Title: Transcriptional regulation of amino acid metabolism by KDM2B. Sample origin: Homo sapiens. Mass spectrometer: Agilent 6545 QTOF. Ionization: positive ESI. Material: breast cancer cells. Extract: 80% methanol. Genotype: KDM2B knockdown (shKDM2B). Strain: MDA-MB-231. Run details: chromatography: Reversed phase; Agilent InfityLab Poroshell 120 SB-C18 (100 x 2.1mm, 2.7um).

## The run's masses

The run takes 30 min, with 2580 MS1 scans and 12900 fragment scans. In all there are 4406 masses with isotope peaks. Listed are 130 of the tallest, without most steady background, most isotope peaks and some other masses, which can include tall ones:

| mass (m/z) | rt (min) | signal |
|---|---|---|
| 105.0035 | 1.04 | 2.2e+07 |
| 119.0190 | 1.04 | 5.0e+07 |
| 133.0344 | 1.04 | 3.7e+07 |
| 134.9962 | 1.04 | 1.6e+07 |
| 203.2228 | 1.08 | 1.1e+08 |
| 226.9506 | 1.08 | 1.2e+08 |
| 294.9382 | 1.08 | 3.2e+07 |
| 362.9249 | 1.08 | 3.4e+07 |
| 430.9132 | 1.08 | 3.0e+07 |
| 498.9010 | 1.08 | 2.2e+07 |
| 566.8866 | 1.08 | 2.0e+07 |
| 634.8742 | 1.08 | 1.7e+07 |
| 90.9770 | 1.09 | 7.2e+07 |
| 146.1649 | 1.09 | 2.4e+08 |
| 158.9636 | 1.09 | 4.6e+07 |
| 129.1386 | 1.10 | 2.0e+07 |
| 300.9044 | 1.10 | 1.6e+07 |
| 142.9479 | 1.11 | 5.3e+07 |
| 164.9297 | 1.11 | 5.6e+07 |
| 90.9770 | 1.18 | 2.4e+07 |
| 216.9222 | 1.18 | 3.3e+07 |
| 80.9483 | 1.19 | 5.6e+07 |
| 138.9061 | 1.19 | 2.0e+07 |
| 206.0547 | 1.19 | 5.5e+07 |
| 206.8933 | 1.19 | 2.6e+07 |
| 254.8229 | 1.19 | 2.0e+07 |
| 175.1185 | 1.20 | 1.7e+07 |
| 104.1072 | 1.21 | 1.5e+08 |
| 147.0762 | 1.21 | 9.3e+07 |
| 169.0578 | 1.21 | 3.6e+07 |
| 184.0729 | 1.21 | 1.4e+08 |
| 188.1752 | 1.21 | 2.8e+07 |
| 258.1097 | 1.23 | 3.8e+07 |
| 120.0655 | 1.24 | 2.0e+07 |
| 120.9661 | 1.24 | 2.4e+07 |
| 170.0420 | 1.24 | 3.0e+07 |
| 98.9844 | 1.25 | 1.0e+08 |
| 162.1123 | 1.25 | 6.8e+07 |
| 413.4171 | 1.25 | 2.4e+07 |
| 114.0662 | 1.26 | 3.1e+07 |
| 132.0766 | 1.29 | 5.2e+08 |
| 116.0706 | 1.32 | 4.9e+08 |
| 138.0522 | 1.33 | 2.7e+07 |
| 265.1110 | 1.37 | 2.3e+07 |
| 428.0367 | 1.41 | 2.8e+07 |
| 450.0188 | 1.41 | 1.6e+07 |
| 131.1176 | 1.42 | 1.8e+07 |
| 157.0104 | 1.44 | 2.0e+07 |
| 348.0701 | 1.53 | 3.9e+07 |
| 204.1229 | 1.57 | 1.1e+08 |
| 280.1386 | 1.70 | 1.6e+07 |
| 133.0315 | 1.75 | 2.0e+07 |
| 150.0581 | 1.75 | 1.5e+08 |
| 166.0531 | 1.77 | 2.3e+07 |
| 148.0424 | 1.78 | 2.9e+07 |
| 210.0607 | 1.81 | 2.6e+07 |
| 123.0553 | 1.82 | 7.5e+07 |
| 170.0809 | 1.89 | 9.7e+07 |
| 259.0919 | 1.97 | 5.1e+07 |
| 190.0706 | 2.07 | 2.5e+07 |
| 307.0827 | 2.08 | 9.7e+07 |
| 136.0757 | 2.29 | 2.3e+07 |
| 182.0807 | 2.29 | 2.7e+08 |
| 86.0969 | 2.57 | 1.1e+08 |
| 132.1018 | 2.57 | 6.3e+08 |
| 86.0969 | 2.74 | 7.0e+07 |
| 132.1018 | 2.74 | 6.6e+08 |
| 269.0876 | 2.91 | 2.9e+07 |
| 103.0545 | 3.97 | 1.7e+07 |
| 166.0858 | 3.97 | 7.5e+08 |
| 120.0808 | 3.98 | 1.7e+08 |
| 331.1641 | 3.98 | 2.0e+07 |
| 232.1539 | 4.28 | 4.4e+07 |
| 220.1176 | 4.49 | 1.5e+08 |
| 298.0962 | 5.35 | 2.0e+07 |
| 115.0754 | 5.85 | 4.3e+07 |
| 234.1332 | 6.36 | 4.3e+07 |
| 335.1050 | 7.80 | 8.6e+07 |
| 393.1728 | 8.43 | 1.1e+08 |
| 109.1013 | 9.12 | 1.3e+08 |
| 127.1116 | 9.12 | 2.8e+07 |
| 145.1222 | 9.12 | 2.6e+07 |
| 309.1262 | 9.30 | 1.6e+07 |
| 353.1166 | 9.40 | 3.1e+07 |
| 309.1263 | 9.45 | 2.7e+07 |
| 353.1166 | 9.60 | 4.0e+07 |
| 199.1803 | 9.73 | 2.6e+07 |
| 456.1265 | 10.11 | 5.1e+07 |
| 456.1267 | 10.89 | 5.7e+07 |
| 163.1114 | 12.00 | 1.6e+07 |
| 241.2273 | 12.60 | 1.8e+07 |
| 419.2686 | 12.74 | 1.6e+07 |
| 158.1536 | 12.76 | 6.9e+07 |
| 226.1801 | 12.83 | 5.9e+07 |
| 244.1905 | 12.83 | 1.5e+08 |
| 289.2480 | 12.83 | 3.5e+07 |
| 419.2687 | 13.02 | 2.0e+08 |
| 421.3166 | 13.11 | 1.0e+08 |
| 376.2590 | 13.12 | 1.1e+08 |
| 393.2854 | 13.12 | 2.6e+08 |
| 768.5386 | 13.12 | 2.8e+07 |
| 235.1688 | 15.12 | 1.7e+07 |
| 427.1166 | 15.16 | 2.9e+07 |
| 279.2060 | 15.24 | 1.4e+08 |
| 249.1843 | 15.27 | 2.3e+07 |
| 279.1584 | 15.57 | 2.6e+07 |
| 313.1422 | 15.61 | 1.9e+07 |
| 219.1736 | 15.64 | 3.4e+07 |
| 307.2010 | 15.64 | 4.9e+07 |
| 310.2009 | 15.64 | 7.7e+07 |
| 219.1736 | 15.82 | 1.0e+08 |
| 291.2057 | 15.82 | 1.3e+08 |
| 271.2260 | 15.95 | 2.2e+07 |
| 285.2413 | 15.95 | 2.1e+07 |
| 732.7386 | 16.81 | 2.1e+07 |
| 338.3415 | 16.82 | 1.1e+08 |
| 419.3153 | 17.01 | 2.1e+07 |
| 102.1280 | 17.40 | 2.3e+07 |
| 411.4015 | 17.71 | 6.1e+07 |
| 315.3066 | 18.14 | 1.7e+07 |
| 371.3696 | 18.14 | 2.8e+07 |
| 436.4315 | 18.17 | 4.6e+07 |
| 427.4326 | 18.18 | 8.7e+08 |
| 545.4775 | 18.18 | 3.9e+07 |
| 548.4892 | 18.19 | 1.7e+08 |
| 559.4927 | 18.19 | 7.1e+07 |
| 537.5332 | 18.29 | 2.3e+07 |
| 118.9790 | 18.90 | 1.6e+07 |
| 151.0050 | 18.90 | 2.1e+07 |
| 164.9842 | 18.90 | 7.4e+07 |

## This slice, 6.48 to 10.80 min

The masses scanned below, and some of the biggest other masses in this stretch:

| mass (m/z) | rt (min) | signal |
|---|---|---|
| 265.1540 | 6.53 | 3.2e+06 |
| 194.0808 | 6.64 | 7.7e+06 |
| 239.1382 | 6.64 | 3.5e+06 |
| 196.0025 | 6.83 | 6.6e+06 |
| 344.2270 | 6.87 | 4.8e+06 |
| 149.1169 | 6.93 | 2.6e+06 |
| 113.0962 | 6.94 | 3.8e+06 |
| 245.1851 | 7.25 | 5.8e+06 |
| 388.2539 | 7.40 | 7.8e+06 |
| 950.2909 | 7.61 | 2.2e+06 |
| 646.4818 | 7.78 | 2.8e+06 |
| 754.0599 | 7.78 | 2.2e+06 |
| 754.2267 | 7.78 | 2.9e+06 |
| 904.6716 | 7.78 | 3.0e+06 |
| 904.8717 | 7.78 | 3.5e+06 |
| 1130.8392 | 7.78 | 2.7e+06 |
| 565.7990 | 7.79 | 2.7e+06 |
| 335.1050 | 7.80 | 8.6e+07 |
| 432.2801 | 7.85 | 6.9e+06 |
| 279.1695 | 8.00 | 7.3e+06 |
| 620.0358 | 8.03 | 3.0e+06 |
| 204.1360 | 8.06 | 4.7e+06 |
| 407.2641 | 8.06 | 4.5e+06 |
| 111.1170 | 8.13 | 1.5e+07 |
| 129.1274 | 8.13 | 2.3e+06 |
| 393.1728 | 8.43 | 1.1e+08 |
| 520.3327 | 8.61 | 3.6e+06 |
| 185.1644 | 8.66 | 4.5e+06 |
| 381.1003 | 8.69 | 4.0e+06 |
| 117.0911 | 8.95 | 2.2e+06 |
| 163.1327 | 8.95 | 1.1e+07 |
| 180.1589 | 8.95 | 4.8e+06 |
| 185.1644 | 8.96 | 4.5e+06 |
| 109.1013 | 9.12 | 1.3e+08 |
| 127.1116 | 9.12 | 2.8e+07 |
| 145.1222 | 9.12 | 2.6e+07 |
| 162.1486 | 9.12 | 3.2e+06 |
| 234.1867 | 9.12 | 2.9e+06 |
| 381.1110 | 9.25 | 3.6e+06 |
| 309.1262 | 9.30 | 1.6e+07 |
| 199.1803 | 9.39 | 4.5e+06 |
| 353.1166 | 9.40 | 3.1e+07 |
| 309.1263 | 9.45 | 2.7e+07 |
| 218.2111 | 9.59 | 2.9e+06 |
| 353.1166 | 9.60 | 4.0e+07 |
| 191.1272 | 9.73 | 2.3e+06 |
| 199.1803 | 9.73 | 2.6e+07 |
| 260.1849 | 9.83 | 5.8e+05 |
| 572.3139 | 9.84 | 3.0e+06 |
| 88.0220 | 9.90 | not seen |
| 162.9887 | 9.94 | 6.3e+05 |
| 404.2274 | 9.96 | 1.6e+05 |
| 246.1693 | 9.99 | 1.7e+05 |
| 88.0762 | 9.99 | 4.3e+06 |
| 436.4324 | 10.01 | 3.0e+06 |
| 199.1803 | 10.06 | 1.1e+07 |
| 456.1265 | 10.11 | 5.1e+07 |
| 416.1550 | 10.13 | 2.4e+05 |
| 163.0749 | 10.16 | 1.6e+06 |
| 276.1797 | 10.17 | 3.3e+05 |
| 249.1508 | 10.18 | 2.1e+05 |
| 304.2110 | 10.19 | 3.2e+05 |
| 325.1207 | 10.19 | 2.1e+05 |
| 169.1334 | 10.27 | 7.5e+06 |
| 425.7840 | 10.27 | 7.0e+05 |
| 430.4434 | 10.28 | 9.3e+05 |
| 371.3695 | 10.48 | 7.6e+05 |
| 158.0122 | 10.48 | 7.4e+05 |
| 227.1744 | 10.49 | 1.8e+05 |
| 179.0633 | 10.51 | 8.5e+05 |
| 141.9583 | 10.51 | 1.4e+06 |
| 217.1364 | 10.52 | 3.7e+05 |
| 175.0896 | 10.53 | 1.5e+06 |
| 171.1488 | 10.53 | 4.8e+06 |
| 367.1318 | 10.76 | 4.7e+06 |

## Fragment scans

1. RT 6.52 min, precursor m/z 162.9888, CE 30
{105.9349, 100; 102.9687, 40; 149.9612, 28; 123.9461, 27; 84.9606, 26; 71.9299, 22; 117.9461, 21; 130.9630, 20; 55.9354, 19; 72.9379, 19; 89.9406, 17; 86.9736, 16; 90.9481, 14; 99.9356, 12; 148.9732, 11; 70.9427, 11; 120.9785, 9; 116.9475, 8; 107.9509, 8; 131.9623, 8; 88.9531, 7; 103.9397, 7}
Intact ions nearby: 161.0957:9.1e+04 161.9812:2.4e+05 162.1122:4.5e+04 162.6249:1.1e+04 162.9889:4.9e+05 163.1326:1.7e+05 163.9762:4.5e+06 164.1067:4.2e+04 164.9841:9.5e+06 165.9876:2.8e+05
Likely inorganic or metal-containing ion. Estimated probability 0.80.

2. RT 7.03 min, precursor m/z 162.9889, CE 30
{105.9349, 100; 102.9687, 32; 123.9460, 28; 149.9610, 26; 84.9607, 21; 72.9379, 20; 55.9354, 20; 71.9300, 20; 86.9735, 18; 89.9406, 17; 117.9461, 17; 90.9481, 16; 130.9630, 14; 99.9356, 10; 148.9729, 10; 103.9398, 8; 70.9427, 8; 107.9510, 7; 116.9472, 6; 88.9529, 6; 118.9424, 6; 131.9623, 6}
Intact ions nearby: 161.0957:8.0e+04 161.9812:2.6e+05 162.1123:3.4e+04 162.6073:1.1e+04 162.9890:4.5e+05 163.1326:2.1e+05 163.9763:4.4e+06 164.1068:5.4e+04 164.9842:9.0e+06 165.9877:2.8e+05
Likely inorganic or metal-containing ion. Estimated probability 0.80.

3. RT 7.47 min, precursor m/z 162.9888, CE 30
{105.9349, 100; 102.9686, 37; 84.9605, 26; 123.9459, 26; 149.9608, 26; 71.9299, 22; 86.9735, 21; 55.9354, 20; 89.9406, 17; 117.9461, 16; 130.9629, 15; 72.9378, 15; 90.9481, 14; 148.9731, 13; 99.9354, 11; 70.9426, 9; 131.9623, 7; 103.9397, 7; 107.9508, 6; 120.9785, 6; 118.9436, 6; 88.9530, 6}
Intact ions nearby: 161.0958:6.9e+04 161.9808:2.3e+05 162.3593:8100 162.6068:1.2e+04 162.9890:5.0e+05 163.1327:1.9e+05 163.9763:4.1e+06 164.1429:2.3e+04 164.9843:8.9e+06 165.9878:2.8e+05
Likely inorganic or metal-containing ion. Estimated probability 0.80.

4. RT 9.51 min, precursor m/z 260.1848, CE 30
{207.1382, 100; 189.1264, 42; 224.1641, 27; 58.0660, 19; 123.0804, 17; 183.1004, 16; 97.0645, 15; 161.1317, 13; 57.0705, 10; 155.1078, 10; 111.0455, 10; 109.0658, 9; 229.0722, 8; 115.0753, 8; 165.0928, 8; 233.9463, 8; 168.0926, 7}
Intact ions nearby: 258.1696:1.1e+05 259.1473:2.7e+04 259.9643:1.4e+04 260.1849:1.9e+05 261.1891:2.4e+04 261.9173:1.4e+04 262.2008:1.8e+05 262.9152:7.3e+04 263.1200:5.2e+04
Ion formula probably C13H26NO4+. Estimated probability 0.85.
Fragment ions: 57.0705 C4H9+ | 97.0645 C6H9O+ | 109.0658 C7H9O+ | 115.0753 C6H11O2+ | 123.0804 C8H11O+ | 155.1078 C9H15O2+ | 207.1382 C13H19O2+ (2 H2O + NH3 lost)

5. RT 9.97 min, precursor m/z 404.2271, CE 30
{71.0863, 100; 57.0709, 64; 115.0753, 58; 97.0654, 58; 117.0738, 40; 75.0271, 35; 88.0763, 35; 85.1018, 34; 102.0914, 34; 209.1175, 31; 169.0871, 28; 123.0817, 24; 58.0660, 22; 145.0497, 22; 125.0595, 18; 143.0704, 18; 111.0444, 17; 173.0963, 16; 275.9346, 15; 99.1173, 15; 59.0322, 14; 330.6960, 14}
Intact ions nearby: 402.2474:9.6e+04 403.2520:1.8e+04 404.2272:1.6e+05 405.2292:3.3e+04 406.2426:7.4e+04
Ion formula probably C19H34NO8+. The call may need more than this one scan. Estimated probability 0.61.
Fragment ions: 57.0709 C4H9+ | 71.0863 C5H11+ | 85.1018 C6H13+ | 97.0654 C6H9O+ | 99.1173 C7H15+ | 111.0444 C6H7O2+ | 115.0753 C6H11O2+ | 123.0817 C8H11O+ | 125.0595 C7H9O2+ | 143.0704 C7H11O3+ | 145.0497 C6H9O4+ | 169.0871 C9H13O3+ | 173.0963 C12H13O+ | 209.1175 C12H17O3+

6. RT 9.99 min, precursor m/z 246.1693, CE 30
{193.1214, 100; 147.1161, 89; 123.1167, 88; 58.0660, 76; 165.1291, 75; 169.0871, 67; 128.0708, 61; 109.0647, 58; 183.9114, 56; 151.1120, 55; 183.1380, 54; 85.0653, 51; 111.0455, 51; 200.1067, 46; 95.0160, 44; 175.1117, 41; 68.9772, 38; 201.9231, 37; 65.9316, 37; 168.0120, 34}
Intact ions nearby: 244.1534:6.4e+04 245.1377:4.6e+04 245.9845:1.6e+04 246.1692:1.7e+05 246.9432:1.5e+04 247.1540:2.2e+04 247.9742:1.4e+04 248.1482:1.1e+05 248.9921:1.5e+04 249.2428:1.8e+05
Ion formula probably C12H24NO4+.

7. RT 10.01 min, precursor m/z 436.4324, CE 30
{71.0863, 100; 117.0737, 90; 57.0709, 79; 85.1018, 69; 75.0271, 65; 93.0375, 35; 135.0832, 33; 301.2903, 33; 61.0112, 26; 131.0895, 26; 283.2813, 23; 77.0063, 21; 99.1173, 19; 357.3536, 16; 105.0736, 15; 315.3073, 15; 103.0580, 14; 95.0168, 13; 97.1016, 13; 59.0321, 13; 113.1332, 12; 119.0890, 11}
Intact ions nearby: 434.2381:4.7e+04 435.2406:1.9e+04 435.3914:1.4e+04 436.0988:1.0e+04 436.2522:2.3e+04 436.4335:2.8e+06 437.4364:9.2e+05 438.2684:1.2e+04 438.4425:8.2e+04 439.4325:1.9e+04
By mass alone: 113.1332 C8H17+, 99.1173 C7H15+, 97.1016 C7H13+, 85.1018 C6H13+, 71.0863 C5H11+.

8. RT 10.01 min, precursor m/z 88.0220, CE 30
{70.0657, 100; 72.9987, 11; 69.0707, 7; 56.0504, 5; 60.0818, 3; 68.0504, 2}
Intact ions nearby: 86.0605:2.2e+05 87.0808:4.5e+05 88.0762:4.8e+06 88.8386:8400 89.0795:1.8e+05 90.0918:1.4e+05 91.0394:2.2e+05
Unknown.

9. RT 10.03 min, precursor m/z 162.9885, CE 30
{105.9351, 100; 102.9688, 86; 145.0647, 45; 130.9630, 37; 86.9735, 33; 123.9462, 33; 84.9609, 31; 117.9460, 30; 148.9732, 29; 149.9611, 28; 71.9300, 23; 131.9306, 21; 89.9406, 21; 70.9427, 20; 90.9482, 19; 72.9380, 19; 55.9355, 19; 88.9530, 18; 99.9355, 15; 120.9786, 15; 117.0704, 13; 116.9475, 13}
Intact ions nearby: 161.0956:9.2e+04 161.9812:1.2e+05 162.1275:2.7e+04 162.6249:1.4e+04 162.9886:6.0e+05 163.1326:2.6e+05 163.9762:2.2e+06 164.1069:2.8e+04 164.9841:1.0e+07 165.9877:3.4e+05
Likely inorganic or metal-containing ion. Estimated probability 0.80.

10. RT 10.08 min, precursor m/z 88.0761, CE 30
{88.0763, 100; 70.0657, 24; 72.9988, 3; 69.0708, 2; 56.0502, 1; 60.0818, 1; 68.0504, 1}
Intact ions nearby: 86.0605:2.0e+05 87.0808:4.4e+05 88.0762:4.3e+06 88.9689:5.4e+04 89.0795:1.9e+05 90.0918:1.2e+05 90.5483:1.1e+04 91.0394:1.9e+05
Composition C4H10NO+; not identified further. Estimated probability 0.92.
Fragment ions: 56.0502 C3H6N+ (CH4O lost) | 70.0657 C4H8N+ (H2O lost) | 88.0763 precursor
Candidates, with the chance of each: Diethanolamine, OCCNCCO as [M+H-H2O]+, p=0.28 | 1,2-dimethylaziridin-2-ol, CN1CC1(C)O as [M+H]+, p=0.05 | 2-(1-Aziridinyl)ethanol, OCCN1CC1 as [M+H]+, p=0.04 | not listed, p=0.63

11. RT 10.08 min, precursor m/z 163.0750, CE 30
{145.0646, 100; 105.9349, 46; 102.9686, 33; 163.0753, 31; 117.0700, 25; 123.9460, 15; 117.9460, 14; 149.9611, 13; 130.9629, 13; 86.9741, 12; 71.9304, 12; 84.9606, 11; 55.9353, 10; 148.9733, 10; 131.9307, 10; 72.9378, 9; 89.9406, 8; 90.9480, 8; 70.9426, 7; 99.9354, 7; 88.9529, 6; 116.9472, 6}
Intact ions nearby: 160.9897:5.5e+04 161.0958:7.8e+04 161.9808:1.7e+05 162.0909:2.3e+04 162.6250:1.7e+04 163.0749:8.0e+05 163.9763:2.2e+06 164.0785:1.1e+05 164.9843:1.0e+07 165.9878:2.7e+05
Ion C10H11O2+, likely [M+H]+ of C10H10O2; structure open. Some main peaks are unassigned, so the spectrum may be mixed.

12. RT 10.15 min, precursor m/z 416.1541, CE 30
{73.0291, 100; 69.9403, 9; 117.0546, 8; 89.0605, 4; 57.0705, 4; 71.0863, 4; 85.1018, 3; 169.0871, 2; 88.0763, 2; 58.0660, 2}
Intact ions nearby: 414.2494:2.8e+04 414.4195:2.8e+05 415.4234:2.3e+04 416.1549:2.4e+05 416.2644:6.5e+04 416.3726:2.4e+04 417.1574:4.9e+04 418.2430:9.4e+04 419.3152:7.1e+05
Ion formula probably C18H26NO10+. Estimated probability 0.71.
Fragment ions: 57.0705 C4H9+ | 73.0291 C3H5O2+ | 89.0605 C4H9O2+ | 117.0546 C5H9O3+
Candidates for C18H22O10 [M+NH4]+, with the chance of each: O=C(OCCOC1OCCO1)c1ccccc1C(=O)OCCOC1OCCO1 (in silico), p=0.06 | O=COCCOCCOC(=O)c1ccccc1C(=O)OCCOCCOC=O (in silico), p=0.05 | not listed, p=0.89

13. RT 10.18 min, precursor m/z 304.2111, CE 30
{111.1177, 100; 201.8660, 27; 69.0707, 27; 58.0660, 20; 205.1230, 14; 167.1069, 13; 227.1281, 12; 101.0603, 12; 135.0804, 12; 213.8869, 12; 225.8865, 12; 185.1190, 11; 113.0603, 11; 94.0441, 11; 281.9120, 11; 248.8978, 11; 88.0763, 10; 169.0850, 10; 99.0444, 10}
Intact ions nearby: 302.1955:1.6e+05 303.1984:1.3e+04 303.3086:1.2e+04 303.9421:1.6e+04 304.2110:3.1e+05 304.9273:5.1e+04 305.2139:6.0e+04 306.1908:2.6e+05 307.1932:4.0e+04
Ion formula probably C15H30NO5+. A better scan would help confirm this. Estimated probability 0.83.
Fragment ions: 58.0660 C3H8N+ | 69.0707 C5H9+ | 88.0763 C4H10NO+ | 99.0444 C5H7O2+ | 101.0603 C5H9O2+ | 111.1177 C8H15+ | 113.0603 C6H9O2+ | 135.0804 C9H11O+ | 167.1069 C10H15O2+ | 205.1230 C13H17O2+ | 227.1281 C12H19O4+

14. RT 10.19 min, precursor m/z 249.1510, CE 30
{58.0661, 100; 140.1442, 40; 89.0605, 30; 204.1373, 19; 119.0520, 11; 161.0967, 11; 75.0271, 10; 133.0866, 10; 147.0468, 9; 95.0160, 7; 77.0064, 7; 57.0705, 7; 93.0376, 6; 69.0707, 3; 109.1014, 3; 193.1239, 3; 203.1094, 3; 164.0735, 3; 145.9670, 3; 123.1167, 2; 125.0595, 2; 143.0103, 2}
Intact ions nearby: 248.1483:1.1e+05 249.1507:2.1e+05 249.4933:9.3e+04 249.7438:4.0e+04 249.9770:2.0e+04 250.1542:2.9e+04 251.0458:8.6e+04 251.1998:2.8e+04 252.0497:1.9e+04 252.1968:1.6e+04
By mass alone: 133.0866 C6H13O3+, 89.0605 C4H9O2+, 57.0705 C4H9+.

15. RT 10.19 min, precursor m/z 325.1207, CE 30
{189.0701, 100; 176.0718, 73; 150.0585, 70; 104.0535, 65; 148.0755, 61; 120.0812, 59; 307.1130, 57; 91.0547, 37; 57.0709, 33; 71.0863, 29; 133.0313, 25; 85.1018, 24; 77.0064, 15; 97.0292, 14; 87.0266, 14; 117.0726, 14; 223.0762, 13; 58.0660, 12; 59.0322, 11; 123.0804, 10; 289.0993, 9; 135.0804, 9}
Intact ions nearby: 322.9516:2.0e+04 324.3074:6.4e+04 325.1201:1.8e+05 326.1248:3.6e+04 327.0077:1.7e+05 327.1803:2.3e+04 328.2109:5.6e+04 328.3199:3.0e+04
Ion C15H21N2O4S+, likely [M+H]+ of C15H20N2O4S; structure open. Estimated probability 0.82. Class: Carboxylic acids and derivatives.
Fragment ions: 57.0709 C4H9+ | 58.0660 C3H8N+ | 71.0863 C5H11+ | 77.0064 C2H5OS+ | 85.1018 C6H13+ | 87.0266 C4H7S+ | 91.0547 C7H7+ | 97.0292 C5H5O2+ | 104.0535 C4H10NS+ | 120.0812 C8H10N+ | 123.0804 C8H11O+ | 133.0313 C5H9O2S+ | 135.0804 C9H11O+ | 148.0755 C9H10NO+ | 150.0585 C5H12NO2S+ | 176.0718 C10H10NO2+ | 189.0701 C7H13N2O2S+ | 307.1130 C15H19N2O3S+ (H2O lost)
Candidates for C15H20N2O4S [M+H]+, with the chance of each: CSCCC(NC(=O)CNC(=O)Cc1ccccc1)C(=O)O, p=0.44 | CC(C)(S)C(NC(=O)CNC(=O)Cc1ccccc1)C(=O)O (in silico), p=0.07 | not listed, p=0.49

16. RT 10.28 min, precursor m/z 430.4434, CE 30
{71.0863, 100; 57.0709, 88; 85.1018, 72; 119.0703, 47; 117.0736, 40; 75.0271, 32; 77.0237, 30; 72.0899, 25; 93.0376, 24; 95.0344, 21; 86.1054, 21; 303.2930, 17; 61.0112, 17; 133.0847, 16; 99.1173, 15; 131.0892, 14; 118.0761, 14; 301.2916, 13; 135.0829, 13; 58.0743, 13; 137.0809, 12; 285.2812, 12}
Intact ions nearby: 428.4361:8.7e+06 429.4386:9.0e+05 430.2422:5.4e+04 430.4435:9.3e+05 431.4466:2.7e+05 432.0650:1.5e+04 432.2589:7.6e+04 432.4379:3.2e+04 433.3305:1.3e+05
By mass alone: 119.0703 C5H11O3+, 99.1173 C7H15+, 85.1018 C6H13+, 77.0237 C2H5O3+, 71.0863 C5H11+.

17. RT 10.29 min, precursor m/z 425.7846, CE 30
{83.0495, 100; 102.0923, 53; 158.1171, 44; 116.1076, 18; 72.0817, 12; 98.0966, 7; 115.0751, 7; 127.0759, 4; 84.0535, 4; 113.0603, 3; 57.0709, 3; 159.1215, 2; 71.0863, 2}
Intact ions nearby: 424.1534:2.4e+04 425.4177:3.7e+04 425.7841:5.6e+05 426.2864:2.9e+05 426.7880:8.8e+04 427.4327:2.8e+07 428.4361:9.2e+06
By mass alone: 116.1076 C6H14NO+, 98.0966 C6H12N+, 83.0495 C5H7O+.

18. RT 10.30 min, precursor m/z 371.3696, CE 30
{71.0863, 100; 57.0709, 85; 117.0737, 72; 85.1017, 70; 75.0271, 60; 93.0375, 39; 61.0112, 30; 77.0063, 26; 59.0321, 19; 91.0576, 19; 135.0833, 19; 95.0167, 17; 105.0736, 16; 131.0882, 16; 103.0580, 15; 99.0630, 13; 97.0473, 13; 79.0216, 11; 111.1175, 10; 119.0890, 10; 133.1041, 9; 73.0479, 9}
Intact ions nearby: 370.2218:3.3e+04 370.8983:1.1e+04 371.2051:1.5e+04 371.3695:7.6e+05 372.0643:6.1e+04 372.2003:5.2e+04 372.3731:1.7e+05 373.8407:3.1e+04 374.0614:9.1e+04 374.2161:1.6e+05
By mass alone: 111.1175 C8H15+, 85.1017 C6H13+, 71.0863 C5H11+.

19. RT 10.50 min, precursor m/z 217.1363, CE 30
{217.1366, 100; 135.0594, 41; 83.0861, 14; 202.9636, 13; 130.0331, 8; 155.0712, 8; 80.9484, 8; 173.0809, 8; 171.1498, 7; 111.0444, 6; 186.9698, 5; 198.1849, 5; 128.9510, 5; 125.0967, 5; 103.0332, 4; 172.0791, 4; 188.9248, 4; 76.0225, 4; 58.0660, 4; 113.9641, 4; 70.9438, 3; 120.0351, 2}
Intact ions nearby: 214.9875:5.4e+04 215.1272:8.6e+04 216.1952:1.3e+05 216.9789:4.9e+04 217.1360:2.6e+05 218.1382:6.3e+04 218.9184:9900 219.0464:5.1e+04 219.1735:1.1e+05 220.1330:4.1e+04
Neutral losses: C2H7N to 172.0791. By mass alone: 171.1498 C9H19N2O+, 125.0967 C8H13O+, 83.0861 C6H11+.

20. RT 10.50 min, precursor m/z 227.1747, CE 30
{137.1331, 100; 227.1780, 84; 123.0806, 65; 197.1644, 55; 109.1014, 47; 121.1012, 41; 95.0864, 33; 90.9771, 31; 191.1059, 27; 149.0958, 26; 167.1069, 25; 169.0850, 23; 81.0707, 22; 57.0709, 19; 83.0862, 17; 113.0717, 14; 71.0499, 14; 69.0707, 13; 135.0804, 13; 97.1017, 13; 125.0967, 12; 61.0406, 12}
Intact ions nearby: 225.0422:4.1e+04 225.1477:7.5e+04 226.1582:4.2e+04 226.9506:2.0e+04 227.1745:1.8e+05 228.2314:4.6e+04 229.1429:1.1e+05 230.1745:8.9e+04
Neutral losses: CH2O to 197.1644. By mass alone: 137.1331 C10H17+, 125.0967 C8H13O+, 123.0806 C8H11O+, 121.1012 C9H13+, 113.0717 C5H9N2O+, 109.1014 C8H13+, 97.1017 C7H13+, 95.0864 C7H11+, 83.0862 C6H11+, 81.0707 C6H9+, 71.0499 C4H7O+, 69.0707 C5H9+.

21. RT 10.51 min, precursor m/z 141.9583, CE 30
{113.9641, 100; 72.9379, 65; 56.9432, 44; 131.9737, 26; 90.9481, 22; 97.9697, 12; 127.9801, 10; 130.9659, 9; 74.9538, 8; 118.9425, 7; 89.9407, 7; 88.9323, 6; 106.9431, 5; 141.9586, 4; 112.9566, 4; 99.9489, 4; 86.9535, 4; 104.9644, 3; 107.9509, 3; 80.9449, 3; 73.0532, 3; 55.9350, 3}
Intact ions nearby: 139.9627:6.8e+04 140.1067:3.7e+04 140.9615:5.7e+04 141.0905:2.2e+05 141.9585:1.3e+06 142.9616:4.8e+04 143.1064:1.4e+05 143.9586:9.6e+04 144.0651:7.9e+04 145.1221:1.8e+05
Likely inorganic or metal-containing ion. Estimated probability 0.80.

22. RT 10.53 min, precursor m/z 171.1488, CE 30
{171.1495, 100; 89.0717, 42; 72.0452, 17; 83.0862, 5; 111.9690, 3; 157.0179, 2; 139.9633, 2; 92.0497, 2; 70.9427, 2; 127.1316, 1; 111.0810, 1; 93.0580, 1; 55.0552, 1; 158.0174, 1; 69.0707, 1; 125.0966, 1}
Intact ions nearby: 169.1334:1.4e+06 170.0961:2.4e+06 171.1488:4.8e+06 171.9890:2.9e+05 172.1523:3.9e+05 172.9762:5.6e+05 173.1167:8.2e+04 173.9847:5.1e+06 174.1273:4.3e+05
[M+H]+ of C9H18N2O; best candidate, uncertain: 3-Cyclohexyl-1,1-dimethylurea, CN(C)C(=O)NC1CCCCC1. Estimated probability 0.65.
Fragment ions: 72.0452 C3H6NO+ (C6H13N lost) | 83.0862 C6H11+ (C3H8N2O lost) | 89.0717 C3H9N2O+ (C6H10 lost) | 171.1495 precursor
Candidates for C9H18N2O [M+H]+, with the chance of each: 3-Cyclohexyl-1,1-dimethylurea, CN(C)C(=O)NC1CCCCC1, p=0.65 | not listed, p=0.35

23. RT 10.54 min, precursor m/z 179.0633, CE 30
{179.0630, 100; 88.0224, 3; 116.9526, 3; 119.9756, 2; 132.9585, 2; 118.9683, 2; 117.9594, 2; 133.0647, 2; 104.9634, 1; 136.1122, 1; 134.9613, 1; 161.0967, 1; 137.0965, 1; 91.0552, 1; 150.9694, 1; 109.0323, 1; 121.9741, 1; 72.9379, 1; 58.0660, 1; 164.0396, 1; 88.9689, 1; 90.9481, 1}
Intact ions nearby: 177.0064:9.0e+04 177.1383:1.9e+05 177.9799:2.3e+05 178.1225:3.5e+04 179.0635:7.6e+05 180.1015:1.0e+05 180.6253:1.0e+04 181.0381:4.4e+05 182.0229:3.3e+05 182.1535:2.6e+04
Likely inorganic or metal-containing ion. A better scan would help confirm this. Estimated probability 0.78.

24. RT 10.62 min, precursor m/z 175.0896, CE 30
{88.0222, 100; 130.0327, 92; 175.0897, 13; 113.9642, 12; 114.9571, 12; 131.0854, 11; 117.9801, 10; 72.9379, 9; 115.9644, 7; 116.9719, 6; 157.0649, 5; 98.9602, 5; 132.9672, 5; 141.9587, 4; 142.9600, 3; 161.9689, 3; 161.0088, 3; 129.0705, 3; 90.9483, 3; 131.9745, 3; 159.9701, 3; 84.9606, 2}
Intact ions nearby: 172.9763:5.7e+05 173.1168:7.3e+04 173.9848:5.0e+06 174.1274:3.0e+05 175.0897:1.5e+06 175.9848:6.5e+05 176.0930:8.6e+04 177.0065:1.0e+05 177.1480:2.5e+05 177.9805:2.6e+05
[M+H]+ of C7H14N2OS; best candidate, uncertain: N,N-dimethylmorpholine-4-carbothioamide, CN(C)C(=S)N1CCOCC1. Estimated probability 0.54.
Fragment ions: 88.0222 C3H6NS+ (C4H9NO lost) | 130.0327 C5H8NOS+ (C2H7N lost) | 175.0897 precursor
Candidates for C7H14N2OS [M+H]+, with the chance of each: N,N-dimethylmorpholine-4-carbothioamide, CN(C)C(=S)N1CCOCC1, p=0.54 | not listed, p=0.46

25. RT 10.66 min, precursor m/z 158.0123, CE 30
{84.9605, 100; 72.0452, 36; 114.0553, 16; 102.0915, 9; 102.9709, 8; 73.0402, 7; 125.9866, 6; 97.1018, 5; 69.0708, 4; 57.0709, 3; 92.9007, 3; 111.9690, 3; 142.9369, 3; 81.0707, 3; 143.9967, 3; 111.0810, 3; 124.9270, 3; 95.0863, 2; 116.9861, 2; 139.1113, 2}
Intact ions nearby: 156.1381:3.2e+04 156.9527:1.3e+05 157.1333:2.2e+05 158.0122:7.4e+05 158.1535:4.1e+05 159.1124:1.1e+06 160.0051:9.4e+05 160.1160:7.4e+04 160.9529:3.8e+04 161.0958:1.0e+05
Not annotated.

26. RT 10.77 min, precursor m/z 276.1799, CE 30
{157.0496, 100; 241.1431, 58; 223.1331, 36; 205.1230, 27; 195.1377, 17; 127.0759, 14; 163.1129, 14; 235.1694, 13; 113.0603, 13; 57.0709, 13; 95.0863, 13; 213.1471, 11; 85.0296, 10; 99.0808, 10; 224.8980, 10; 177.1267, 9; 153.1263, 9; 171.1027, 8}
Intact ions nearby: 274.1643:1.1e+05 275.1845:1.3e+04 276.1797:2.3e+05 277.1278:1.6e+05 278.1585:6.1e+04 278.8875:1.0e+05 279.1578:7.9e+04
Ion C13H26NO5+, likely [M+NH4]+ of C13H22O5; structure open.

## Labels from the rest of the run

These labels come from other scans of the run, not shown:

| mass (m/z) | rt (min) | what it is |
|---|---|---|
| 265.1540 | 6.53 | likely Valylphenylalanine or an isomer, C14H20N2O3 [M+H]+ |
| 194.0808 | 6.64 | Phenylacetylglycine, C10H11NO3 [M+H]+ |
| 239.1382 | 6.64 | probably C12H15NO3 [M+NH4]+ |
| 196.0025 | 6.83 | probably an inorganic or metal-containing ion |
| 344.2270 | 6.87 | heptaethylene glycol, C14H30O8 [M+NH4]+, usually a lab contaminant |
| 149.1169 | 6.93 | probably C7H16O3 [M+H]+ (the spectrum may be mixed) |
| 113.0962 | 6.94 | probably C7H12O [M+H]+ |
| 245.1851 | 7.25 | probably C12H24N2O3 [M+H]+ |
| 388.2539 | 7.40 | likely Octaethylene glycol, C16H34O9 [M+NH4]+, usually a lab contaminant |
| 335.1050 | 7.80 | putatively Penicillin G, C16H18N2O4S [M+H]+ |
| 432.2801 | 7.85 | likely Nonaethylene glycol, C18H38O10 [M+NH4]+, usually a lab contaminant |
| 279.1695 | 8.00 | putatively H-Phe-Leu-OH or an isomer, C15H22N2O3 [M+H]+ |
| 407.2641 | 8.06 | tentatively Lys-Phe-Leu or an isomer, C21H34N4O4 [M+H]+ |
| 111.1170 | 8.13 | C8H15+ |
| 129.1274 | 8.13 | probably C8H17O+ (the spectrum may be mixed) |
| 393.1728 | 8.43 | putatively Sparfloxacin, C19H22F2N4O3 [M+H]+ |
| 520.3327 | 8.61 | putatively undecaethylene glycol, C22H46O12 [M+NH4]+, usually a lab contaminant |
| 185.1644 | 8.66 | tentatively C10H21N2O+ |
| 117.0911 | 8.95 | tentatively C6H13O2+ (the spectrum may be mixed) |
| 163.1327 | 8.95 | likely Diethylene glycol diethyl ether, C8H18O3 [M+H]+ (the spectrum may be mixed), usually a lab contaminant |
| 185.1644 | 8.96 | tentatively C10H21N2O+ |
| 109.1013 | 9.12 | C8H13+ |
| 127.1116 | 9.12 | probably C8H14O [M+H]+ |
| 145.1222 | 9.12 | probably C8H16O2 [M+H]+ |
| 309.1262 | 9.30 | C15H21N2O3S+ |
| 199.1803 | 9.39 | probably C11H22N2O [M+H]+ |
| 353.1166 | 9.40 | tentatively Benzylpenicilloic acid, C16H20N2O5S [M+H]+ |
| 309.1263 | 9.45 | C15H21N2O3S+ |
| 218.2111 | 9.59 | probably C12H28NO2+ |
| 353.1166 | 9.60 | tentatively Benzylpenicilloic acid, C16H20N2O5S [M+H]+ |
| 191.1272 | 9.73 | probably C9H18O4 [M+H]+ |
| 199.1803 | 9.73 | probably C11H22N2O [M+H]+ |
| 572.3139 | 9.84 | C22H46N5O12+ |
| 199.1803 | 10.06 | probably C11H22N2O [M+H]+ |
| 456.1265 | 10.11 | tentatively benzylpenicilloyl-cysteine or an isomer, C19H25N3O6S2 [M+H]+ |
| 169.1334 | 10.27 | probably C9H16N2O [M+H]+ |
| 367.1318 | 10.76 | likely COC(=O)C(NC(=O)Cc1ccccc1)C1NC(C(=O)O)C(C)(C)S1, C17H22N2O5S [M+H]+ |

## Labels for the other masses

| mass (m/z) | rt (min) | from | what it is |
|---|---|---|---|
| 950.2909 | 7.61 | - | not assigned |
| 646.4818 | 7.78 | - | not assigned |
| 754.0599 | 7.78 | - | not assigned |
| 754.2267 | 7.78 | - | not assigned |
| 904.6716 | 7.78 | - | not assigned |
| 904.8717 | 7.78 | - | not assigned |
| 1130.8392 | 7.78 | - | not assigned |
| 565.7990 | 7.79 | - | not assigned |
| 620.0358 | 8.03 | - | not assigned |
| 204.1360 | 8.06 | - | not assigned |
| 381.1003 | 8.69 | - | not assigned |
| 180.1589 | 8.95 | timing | probably [M+NH4]+ of the molecule that gives 163.1327 (likely Diethylene glycol diethyl ether), usually a lab contaminant |
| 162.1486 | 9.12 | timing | probably [M+NH4]+ of the molecule that gives 145.1222 (C8H16O2) |
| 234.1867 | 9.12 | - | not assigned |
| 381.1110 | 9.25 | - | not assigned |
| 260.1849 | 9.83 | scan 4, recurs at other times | tentatively C13H26NO4+ (perhaps background, or a peak's tail) |
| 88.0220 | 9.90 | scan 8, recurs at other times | not assigned (perhaps background, or a peak's tail) |
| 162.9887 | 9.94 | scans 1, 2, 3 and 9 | probably an inorganic or metal-containing ion |
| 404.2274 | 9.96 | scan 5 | tentatively C19H34NO8+ |
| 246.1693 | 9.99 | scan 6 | tentatively C12H24NO4+ |
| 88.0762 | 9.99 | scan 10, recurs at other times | C4H10NO+ (perhaps background, or a peak's tail) |
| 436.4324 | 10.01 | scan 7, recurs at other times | not assigned (perhaps background, or a peak's tail) |
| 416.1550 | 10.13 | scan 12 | tentatively C18H26NO10+ |
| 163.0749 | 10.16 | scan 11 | probably C10H10O2 [M+H]+ (the spectrum may be mixed) |
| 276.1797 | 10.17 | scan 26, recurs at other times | probably C13H22O5 [M+NH4]+ (perhaps background, or a peak's tail) |
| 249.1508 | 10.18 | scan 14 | not assigned |
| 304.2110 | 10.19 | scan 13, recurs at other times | tentatively C15H30NO5+ (perhaps background, or a peak's tail) |
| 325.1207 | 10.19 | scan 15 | probably C15H20N2O4S [M+H]+ |
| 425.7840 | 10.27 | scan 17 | not assigned |
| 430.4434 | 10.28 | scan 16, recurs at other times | not assigned (perhaps background, or a peak's tail) |
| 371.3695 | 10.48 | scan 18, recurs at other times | not assigned (perhaps background, or a peak's tail) |
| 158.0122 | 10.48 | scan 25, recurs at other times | not assigned (perhaps background, or a peak's tail) |
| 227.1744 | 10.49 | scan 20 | not assigned |
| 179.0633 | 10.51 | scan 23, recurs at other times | probably an inorganic or metal-containing ion (perhaps background, or a peak's tail) |
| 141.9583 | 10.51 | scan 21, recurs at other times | probably an inorganic or metal-containing ion (perhaps background, or a peak's tail) |
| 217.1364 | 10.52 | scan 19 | not assigned |
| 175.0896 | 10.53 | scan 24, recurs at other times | tentatively N,N-dimethylmorpholine-4-carbothioamide, C7H14N2OS [M+H]+ (perhaps background, or a peak's tail) |
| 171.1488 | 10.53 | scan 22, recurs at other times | tentatively 3-Cyclohexyl-1,1-dimethylurea, C9H18N2O [M+H]+ (perhaps background, or a peak's tail) |

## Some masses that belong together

- At 8.95 min, 2 masses probably come from one molecule, likely Diethylene glycol diethyl ether (C8H18O3), usually a lab contaminant: 163.1327 [M+H]+ and 180.1589 [M+NH4]+.
- At 9.12 min, 2 masses probably come from one molecule, C8H16O2: 145.1222 [M+H]+ and 162.1486 [M+NH4]+.